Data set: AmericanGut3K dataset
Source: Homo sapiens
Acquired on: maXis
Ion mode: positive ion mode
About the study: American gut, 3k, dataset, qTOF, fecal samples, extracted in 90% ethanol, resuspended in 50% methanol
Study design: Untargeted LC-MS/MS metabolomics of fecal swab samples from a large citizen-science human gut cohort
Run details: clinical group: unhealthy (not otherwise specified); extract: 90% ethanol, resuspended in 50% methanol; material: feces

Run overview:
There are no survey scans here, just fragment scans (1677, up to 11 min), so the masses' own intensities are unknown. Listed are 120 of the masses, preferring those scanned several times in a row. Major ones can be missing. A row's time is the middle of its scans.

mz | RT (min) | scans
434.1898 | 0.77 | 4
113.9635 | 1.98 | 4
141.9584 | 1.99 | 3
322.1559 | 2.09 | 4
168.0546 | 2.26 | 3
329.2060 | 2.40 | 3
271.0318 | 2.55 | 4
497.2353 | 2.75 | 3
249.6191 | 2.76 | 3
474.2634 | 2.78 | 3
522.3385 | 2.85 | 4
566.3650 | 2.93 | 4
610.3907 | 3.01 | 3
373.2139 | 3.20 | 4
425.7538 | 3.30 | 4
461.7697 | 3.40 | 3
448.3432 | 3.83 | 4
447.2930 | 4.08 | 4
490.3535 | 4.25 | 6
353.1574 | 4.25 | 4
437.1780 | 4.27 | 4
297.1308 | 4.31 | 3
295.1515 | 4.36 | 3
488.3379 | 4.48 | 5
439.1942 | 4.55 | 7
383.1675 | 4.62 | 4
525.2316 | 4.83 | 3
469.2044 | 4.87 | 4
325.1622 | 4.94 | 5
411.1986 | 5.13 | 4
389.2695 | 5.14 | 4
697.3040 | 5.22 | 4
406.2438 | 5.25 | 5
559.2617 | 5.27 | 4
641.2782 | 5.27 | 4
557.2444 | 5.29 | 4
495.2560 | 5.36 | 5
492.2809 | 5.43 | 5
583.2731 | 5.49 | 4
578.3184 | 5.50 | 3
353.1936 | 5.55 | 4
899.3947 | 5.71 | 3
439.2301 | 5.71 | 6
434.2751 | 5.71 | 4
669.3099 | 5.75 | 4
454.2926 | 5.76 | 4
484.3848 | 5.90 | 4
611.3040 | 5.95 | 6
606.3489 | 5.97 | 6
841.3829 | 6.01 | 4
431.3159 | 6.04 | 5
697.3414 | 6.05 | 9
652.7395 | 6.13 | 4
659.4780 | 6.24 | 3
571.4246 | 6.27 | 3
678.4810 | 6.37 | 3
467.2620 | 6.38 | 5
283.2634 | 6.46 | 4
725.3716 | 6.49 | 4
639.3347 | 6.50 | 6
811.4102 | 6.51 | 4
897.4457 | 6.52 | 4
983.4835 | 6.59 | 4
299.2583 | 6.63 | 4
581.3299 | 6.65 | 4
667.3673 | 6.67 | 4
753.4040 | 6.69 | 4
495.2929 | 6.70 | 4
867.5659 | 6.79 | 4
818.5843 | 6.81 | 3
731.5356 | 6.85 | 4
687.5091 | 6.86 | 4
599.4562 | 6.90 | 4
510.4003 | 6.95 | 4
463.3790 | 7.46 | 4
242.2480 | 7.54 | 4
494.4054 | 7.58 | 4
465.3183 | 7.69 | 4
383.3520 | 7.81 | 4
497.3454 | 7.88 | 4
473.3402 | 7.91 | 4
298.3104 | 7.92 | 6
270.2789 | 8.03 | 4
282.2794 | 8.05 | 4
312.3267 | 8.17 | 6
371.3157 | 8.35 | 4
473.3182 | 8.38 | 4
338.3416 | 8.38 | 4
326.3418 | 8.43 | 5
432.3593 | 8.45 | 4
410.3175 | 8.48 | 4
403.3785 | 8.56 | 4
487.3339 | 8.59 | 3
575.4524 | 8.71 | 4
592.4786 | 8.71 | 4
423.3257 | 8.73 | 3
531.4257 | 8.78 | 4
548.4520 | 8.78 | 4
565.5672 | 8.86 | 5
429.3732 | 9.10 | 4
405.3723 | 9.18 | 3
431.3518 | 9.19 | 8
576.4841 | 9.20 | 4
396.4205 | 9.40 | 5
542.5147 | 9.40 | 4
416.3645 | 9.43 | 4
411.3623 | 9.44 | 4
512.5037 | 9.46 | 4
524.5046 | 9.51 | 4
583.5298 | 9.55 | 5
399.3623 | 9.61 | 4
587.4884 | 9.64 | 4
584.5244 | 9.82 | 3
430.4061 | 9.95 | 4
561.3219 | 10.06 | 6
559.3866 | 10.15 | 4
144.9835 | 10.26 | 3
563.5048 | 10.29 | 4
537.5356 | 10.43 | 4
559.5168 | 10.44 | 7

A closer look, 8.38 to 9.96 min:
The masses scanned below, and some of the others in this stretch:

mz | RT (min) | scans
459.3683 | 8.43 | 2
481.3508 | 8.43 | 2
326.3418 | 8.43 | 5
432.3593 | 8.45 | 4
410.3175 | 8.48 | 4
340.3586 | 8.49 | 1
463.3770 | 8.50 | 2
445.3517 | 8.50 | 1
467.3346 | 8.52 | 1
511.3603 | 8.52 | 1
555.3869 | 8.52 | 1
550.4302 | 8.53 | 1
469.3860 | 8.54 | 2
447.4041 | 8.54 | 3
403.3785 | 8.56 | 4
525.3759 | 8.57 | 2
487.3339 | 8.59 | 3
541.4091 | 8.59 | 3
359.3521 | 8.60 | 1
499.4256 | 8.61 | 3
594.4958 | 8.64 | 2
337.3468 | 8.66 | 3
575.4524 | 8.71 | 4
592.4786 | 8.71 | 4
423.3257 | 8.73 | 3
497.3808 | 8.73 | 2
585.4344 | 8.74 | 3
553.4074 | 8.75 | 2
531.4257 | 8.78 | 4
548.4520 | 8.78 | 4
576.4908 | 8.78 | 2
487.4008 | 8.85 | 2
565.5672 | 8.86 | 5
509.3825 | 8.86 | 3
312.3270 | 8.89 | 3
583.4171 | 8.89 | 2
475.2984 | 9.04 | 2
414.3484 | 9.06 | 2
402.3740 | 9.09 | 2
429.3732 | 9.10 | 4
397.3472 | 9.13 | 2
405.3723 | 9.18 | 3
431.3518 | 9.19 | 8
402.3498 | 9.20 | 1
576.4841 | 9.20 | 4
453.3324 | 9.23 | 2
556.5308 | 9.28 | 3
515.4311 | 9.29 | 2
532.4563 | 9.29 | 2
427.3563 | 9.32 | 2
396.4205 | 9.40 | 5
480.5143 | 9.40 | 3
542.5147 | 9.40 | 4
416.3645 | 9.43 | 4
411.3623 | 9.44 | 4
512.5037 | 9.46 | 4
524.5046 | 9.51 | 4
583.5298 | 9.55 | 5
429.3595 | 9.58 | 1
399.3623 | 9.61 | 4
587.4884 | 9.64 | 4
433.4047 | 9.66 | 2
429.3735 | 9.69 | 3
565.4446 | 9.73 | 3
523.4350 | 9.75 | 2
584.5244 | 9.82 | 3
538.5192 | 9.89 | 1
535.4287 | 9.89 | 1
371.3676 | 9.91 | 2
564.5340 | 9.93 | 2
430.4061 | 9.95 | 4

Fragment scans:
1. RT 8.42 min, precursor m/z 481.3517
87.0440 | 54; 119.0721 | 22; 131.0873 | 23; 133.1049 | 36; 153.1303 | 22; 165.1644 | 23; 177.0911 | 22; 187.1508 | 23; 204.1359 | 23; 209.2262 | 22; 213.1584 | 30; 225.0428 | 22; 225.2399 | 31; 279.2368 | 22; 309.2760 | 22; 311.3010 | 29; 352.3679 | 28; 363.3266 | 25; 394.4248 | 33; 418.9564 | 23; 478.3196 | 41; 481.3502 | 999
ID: Ion formula probably C26H50NaO6+. Another ion of the same compound would help confirm this.

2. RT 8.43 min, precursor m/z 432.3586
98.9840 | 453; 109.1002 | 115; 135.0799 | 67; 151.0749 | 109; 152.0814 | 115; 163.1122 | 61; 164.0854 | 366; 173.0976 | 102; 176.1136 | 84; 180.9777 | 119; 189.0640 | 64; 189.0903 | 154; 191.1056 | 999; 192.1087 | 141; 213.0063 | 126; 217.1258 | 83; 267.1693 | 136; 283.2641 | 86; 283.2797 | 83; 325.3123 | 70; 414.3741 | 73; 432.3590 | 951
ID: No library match. No formula scored well. Small ions: 163.1122 C11H15O+, 109.1002 C8H13+.

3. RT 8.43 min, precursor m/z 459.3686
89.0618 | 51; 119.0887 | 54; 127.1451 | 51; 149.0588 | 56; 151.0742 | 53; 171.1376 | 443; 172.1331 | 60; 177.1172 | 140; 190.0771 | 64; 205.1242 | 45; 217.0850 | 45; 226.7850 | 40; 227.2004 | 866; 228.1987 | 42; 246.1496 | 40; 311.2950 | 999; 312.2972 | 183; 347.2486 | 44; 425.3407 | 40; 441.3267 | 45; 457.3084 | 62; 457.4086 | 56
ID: Ion formula probably C26H51O6+. A better scan would help confirm this. Estimated probability 0.79.
Chance of each structure for C26H50O6 [M+H]+: 2-[2-[2-(2-ethylhexanoyloxy)ethoxy]ethoxy]ethyl dodecanoate, CCCCCCCCCCCC(=O)OCCOCCOCCOC(=O)C(CC)CCCC: 11% | 2-[2-(2-octanoyloxyethoxy)ethoxy]ethyl dodecanoate, CCCCCCCCCCCC(=O)OCCOCCOCCOC(=O)CCCCCCC: 7% | something else: 82%

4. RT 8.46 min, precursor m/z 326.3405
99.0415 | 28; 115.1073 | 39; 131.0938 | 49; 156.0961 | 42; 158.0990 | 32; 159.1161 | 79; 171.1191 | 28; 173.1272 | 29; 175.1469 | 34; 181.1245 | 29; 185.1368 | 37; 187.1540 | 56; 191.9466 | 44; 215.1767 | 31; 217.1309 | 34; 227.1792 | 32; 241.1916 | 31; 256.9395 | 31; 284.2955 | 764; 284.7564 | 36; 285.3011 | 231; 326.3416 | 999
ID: Ion formula probably C21H44NO+. Estimated probability 0.78.

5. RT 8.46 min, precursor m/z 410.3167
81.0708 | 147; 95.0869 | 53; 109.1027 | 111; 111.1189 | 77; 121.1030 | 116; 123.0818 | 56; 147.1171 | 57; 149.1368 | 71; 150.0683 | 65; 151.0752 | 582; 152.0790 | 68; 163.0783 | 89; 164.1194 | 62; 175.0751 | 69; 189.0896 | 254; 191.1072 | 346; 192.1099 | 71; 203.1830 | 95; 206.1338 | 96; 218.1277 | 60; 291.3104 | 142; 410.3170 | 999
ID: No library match. No formula scored well. Small ions: 147.1171 C11H15+.

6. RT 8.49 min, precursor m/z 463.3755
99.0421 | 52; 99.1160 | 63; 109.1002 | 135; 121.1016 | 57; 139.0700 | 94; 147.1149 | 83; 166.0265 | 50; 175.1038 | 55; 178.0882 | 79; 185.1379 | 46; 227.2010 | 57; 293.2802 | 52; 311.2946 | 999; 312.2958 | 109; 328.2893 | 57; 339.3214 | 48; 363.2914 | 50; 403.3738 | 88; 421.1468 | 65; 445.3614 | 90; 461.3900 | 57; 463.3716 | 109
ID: The ion is C29H51O4+. A better scan would help confirm this. Estimated probability 0.95.

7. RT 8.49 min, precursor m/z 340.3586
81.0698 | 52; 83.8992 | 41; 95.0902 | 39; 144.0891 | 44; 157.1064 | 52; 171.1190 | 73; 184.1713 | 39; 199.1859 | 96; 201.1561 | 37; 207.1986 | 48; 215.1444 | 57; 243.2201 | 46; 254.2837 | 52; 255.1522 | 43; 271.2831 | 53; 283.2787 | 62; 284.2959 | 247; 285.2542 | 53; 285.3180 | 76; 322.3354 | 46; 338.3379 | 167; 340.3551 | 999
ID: Fragments: 284.2959 C18H38NO+, 254.2837 C17H36N+, 81.0698 C6H9+. Ion formula probably C22H46NO+.

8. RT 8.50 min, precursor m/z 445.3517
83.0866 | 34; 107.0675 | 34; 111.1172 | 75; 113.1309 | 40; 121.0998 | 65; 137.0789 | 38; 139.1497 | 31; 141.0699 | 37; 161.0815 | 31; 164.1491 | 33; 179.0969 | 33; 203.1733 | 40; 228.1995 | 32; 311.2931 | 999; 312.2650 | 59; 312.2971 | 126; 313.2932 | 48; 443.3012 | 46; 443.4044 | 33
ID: Ion formula probably C25H49O6+. A better scan would help confirm this. Estimated probability 0.81.

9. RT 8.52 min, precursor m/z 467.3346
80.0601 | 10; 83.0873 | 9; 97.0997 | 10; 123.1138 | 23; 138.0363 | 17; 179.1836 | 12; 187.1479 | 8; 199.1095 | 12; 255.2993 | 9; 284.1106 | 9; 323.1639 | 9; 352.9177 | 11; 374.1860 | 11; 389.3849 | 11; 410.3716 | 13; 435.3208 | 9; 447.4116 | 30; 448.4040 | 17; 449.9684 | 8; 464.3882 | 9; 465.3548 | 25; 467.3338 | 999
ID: Ion formula probably C27H47O6+. A better scan would help confirm this.

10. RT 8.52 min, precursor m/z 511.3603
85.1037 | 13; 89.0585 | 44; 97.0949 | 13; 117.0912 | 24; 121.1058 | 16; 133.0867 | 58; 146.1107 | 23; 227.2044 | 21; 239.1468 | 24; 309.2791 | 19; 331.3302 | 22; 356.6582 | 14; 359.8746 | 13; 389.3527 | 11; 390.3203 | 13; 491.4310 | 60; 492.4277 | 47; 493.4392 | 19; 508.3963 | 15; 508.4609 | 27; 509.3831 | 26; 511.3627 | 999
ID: Ion formula probably C27H52NaO7+. Another ion of the same compound would help confirm this.

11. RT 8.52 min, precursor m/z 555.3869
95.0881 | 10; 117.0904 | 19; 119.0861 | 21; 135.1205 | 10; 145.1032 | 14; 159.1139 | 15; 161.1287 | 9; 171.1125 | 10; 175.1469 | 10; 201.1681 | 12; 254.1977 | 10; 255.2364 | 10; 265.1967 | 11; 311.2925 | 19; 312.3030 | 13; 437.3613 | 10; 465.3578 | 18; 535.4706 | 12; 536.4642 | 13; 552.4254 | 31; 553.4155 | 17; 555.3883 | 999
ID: The ion is C29H56NaO8+. Another ion of the same compound would help confirm this.

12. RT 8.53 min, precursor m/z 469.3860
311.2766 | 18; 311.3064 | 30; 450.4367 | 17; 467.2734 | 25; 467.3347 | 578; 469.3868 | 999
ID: Ion formula probably C26H54NaO5+. Another ion of the same compound would help confirm this.

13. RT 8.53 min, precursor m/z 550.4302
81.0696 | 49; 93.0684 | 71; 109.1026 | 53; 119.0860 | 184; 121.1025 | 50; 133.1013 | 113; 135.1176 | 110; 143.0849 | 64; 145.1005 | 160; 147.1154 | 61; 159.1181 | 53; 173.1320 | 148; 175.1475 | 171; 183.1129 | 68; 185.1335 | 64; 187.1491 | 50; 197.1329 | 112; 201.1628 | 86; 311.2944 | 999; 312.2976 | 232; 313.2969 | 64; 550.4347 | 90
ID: Ion formula probably C29H60NO8+. Another ion of the same compound would help confirm this. Estimated probability 0.59.

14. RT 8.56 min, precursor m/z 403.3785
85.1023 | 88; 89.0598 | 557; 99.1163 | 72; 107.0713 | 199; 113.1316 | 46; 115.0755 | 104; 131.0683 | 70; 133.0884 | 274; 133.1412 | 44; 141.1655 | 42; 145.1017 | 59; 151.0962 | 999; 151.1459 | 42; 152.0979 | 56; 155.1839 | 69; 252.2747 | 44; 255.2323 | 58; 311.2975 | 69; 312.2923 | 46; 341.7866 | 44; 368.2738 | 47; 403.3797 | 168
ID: C24H51O4+; most likely C24H50O4 as [M+H]+. No structure assigned. A better scan would help confirm this. Estimated probability 0.91.
Chance of each structure for C24H50O4 [M+H]+: 2-[2-(2-octadecoxyethoxy)ethoxy]ethanol, CCCCCCCCCCCCCCCCCCOCCOCCOCCO: 39% | 1-[2-[2-(2-nonoxyethoxy)ethoxy]ethoxy]nonane, CCCCCCCCCOCCOCCOCCOCCCCCCCCC: 3% | something else: 58%

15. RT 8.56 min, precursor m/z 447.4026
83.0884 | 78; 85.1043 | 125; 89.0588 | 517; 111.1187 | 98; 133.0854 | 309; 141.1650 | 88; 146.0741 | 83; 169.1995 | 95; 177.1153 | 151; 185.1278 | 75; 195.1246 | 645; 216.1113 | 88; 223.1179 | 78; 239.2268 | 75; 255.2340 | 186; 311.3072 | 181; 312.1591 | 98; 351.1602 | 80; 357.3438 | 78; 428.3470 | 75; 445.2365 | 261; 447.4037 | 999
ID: The ion is C26H55O5+. A better scan would help confirm this.

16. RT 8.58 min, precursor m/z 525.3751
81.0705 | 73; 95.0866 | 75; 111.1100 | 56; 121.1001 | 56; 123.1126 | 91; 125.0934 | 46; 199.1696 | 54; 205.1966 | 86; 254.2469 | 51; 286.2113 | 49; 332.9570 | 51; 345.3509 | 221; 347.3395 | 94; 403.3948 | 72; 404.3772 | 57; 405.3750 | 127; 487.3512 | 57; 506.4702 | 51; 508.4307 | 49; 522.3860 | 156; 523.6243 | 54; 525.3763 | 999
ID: Ion formula probably C28H54NaO7+. Another ion of the same compound would help confirm this.

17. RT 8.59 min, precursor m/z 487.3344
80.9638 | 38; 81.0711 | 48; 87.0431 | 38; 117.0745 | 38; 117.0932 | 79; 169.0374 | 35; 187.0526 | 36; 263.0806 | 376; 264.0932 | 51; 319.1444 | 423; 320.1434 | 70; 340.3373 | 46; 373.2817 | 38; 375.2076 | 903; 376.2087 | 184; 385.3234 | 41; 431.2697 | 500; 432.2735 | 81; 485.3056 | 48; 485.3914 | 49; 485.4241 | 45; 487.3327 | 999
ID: The ion is C30H48O3P+. A better scan would help confirm this. Estimated probability 0.93.
Chance of each structure for C30H47O3P [M+H]+: bis(2,4-ditert-butylphenyl) ethyl phosphite, CCOP(Oc1ccc(C(C)(C)C)cc1C(C)(C)C)Oc1ccc(C(C)(C)C)cc1C(C)(C)C: 11% | something else: 89%

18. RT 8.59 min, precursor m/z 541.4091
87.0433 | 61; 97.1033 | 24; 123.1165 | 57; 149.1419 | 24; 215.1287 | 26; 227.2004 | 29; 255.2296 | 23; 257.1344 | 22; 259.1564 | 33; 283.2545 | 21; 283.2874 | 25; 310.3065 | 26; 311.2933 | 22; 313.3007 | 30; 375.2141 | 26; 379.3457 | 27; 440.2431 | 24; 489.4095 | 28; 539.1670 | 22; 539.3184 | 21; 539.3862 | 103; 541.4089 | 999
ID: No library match. No formula scored well. Small ions: 123.1165 C9H15+, 87.0433 C4H7O2+.

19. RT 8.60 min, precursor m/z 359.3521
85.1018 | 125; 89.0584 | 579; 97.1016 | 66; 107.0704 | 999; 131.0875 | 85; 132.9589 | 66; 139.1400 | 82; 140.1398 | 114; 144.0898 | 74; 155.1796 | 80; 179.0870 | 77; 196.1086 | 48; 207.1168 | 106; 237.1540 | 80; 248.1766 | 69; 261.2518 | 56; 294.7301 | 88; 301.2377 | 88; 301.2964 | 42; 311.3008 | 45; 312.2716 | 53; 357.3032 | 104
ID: Assigned product ions: 107.0704 C4H11O3+, 85.1018 C6H13+. Ion formula probably C22H47O3+. Estimated probability 0.81.
Chance of each structure for C22H46O3 [M+H]+: 2-(2-octadecoxyethoxy)ethanol, CCCCCCCCCCCCCCCCCCOCCOCCO: 17% | 1-methoxy-3-octadecoxypropan-2-ol, CCCCCCCCCCCCCCCCCCOCC(O)COC: 16% | 2-methoxy-3-octadecoxypropan-1-ol, CCCCCCCCCCCCCCCCCCOCC(CO)OC: 15% | 2-[2-(16-methylheptadecoxy)ethoxy]ethanol, CC(C)CCCCCCCCCCCCCCCOCCOCCO: 11% | 4-octadecoxybutane-1,3-diol, CCCCCCCCCCCCCCCCCCOCC(O)CCO: 4% | something else: 37%

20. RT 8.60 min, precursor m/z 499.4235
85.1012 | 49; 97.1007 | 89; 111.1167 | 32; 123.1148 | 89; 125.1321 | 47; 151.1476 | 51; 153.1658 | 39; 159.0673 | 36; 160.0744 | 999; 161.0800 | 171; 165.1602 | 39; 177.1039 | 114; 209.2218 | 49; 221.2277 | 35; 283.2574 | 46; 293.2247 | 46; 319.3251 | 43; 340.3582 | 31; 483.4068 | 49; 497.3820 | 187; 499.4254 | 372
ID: Assigned product ions: 160.0744 C10H10NO+, 97.1007 C7H13+. [M+H]+ of C32H54N2O2; probably N-behenoyl-5-hydroxytryptamide, CCCCCCCCCCCCCCCCCCCCCC(=O)NCCc1c[nH]c2ccc(O)cc12 or a near isomer. Estimated probability 0.75. Likely class: Indoles and derivatives.
Chance of each structure for C32H54N2O2 [M+H]+: N-behenoyl-5-hydroxytryptamide, CCCCCCCCCCCCCCCCCCCCCC(=O)NCCc1c[nH]c2ccc(O)cc12: 46% | something else: 54%

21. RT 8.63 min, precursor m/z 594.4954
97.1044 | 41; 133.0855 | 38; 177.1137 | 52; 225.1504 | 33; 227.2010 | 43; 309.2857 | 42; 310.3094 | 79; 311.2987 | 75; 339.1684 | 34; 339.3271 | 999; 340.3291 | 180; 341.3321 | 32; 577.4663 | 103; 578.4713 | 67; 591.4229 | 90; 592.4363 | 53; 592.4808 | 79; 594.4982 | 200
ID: Fragment formulas: 577.4663 C32H65O8+, 310.3094 C20H40NO+, 227.2010 C14H27O2+. C32H68NO8+; most likely C32H64O8 as [M+NH4]+. No structure assigned. Much of the strong signal is not assigned to this ion.

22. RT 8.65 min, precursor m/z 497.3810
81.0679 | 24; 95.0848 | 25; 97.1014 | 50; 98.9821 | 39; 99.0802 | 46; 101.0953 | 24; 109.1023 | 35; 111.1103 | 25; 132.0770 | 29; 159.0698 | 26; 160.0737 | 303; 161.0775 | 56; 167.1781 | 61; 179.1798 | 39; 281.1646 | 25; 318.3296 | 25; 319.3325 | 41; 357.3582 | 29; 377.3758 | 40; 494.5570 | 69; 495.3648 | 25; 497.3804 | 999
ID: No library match. No formula scored well. Small ions: 167.1781 C12H23+, 97.1014 C7H13+, 95.0848 C7H11+.

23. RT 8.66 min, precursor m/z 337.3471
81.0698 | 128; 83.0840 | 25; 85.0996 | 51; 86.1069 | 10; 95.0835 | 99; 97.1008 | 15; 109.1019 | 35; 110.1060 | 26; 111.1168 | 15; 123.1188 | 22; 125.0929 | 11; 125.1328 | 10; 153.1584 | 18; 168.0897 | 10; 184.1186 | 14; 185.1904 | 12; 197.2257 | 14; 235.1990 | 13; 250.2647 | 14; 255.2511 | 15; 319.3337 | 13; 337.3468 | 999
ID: Fragments: 109.1019 C8H13+, 81.0698 C6H9+. Ion formula probably C23H45O+.

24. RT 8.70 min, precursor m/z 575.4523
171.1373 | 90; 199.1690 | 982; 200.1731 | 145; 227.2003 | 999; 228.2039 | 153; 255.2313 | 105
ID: Fragment formulas: 255.2313 C16H31O2+, 227.2003 C14H27O2+, 199.1690 C12H23O2+, 171.1373 C10H19O2+. [M+H]+ of C32H62O8; probably CCCCCCCCCCCC(=O)OCCOCCOCCOCCOCCOC(=O)CCCCCCCCC or a near isomer. Estimated probability 0.71. Likely class: Glycerolipids.

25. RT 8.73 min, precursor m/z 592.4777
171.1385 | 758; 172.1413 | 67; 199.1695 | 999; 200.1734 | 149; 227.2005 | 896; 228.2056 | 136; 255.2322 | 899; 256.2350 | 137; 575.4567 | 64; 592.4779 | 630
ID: Comes out with scan 24, and the two masses fit one molecule, C32H62O8, as [M+H]+ there and [M+NH4]+ here. That would make the ion C32H66NO8+.
Chance of each structure for C32H62O8 [M+NH4]+: CCCCCCCCCCCCCC(=O)OCCOCCOCCOCCOCCOC(=O)CCCCCCC (in silico): 20% | CCCCCCCCCCCC(=O)OCCOCCOCCOCCOCCOC(=O)CCCCCCCCC: 4% | something else: 76%

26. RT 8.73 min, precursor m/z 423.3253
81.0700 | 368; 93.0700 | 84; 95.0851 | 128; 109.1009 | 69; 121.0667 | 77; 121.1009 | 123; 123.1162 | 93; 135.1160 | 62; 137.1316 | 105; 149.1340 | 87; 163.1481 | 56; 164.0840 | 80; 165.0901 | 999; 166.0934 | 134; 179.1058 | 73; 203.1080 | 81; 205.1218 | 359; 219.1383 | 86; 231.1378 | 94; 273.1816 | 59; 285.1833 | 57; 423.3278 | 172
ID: Fragments: 205.1218 C13H17O2+, 165.0901 C10H13O2+, 137.1316 C10H17+, 121.1009 C9H13+, 95.0851 C7H11+, 81.0700 C6H9+. The ion is C29H43O2+. Estimated probability 1.00.

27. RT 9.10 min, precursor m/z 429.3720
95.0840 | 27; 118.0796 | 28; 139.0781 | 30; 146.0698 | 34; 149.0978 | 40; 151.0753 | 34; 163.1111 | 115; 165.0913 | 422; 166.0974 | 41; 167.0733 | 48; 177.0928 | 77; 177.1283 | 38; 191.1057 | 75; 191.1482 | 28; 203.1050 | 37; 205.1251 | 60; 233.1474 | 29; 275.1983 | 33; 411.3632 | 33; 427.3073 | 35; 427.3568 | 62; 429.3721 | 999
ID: Assigned ions: 203.1050 C13H15O2+, 191.1057 C12H15O2+, 165.0913 C10H13O2+, 163.1111 C11H15O+. The ion is C29H49O2+. Estimated probability 0.99.

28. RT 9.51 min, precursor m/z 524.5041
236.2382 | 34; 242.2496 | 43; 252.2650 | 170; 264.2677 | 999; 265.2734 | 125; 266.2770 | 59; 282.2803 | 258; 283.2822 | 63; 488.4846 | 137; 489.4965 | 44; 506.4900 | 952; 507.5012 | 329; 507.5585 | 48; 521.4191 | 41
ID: Fragments: 506.4900 C33H64NO2+, 488.4846 C33H62NO+, 282.2803 C18H36NO+, 264.2677 C18H34N+. [M+H]+ of Cer 18:1;O2/15:0, C33H65NO3 (rule-based lipid annotation).

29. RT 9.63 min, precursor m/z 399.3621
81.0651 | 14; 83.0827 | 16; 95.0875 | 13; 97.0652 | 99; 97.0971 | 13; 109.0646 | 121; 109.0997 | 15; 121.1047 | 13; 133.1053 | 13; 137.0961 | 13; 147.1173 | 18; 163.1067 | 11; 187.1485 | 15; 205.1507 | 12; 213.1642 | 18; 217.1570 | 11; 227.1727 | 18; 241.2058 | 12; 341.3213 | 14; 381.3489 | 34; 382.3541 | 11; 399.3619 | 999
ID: Assigned ions: 109.0646 C7H9O+, 97.0652 C6H9O+. The ion is C28H47O+. Estimated probability 1.00. Likely class: Steroids and steroid derivatives.
Chance of each structure for C28H46O [M+H]+: CCC(C)CCCC(C)C1CCC2C3CCC4=CC(=O)CCC4(C)C3CCC12C: 29% | campest-4-en-3-one, CC(C)C(C)CCC(C)C1CCC2C3CCC4=CC(=O)CCC4(C)C3CCC12C: 10% | CCC(CCCC(C)C)C1CCC2C3CCC4=CC(=O)CCC4(C)C3CCC12C: 5% | CC(C)CCCC(C)C1CCC2C3C(C)CC4=CC(=O)CCC4(C)C3CCC12C: 4% | something else: 52%

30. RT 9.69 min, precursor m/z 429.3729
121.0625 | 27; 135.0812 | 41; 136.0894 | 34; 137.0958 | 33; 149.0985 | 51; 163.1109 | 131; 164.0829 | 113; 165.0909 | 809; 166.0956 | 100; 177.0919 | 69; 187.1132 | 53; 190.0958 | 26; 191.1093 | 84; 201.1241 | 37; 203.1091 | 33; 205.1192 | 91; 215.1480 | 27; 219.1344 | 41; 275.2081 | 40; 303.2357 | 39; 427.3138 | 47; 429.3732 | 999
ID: Assigned ions: 165.0909 C10H13O2+, 163.1109 C11H15O+, 137.0958 C9H13O+. The ion is C29H49O2+. Estimated probability 0.99.

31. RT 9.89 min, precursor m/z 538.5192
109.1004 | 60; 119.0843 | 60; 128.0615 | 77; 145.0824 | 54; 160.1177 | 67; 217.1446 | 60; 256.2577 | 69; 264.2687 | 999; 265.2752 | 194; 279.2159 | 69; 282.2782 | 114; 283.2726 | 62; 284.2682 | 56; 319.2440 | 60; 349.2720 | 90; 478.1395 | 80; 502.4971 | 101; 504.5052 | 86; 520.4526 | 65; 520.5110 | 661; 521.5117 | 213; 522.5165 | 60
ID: The fragments point to ceramide: Cer 18:1;O2/16:0, C34H67NO3, [M+H]+. Double-bond positions are not determined.

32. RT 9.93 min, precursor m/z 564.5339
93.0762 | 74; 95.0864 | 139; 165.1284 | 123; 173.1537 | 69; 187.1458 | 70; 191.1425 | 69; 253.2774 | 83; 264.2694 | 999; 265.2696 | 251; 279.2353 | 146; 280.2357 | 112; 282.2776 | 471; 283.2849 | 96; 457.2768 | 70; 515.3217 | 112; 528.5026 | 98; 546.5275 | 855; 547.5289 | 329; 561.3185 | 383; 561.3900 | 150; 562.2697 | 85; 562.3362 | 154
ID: Peaks explained: 282.2776 C18H36NO+, 264.2694 C18H34N+, 173.1537 C10H21O2+. ceramide; Cer 18:1;O2/18:1; C36H69NO3; [M+H]+. Double-bond positions are not determined.

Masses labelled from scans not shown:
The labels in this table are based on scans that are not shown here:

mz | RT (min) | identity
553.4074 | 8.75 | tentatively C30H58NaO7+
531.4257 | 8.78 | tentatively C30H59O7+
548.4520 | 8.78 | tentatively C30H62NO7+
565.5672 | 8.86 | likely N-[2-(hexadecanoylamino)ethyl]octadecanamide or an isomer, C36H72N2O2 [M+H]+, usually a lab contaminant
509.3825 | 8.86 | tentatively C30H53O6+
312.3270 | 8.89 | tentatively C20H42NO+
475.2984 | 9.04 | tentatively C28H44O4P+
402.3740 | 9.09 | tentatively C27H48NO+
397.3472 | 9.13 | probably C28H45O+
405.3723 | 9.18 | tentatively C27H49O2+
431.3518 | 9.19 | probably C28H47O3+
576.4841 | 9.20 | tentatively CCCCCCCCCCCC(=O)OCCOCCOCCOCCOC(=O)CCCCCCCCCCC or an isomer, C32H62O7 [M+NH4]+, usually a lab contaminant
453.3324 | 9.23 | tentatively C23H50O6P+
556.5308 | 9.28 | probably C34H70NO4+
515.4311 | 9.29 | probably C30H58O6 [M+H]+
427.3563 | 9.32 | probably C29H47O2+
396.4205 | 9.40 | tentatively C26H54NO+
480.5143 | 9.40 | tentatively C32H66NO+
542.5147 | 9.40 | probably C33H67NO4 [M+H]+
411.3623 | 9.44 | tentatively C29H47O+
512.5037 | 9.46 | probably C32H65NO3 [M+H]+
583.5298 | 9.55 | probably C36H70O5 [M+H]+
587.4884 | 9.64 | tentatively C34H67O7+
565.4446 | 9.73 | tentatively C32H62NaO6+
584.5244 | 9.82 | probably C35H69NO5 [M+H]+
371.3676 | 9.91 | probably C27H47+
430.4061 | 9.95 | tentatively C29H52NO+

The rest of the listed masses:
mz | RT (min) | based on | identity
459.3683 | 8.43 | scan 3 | tentatively C26H51O6+
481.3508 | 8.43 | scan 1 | tentatively C26H50NaO6+
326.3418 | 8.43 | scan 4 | tentatively C21H44NO+
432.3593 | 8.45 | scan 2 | unknown
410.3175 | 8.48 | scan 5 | unknown
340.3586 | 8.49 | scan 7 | tentatively C22H46NO+
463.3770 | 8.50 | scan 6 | probably C29H51O4+
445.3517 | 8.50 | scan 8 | tentatively C25H49O6+
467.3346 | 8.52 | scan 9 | tentatively C27H47O6+
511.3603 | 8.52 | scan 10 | tentatively C27H52NaO7+
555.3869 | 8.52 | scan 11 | probably C29H56NaO8+
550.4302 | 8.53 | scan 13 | tentatively C29H60NO8+
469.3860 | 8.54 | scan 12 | tentatively C26H54NaO5+
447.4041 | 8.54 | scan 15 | probably C26H55O5+
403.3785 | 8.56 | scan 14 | probably C24H50O4 [M+H]+
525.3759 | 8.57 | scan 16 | tentatively C28H54NaO7+
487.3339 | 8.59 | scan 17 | probably C30H48O3P+
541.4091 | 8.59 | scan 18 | unknown
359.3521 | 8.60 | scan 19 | tentatively C22H47O3+
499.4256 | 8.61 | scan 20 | likely N-behenoyl-5-hydroxytryptamide or an isomer, C32H54N2O2 [M+H]+
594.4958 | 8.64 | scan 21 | probably C32H64O8 [M+NH4]+ (the spectrum may be mixed)
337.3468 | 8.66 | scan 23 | tentatively C23H45O+
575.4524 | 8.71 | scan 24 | likely CCCCCCCCCCCC(=O)OCCOCCOCCOCCOCCOC(=O)CCCCCCCCC or an isomer, C32H62O8 [M+H]+, usually a lab contaminant
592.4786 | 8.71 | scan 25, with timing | probably [M+NH4]+ of the molecule that gives 575.4524 (C32H62O8), usually a lab contaminant
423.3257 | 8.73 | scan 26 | C29H43O2+
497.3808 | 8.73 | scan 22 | unknown
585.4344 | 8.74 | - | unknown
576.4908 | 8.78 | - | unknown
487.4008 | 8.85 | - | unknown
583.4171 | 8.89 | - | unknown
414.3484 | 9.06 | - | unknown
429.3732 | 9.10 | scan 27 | C29H49O2+
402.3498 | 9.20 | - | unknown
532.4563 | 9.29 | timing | probably [M+NH4]+ of the molecule that gives 515.4311 (C30H58O6)
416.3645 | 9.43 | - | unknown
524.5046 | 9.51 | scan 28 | Cer 18:1;O2/15:0, C33H65NO3 [M+H]+
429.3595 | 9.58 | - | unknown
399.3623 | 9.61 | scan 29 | C28H47O+
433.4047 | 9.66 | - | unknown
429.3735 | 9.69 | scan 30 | C29H49O2+
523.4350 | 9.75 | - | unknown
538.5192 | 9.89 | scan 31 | Cer 18:1;O2/16:0, C34H67NO3 [M+H]+
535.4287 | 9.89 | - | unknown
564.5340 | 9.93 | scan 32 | Cer 18:1;O2/18:1, C36H69NO3 [M+H]+

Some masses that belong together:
- At 8.71 min, 2 masses probably come from one molecule, likely CCCCCCCCCCCC(=O)OCCOCCOCCOCCOCCOC(=O)CCCCCCCCC or an isomer (C32H62O8), usually a lab contaminant: 575.4524 [M+H]+ and 592.4786 [M+NH4]+.
- At 9.29 min, 2 masses probably come from one molecule, C30H58O6: 515.4311 [M+H]+ and 532.4563 [M+NH4]+.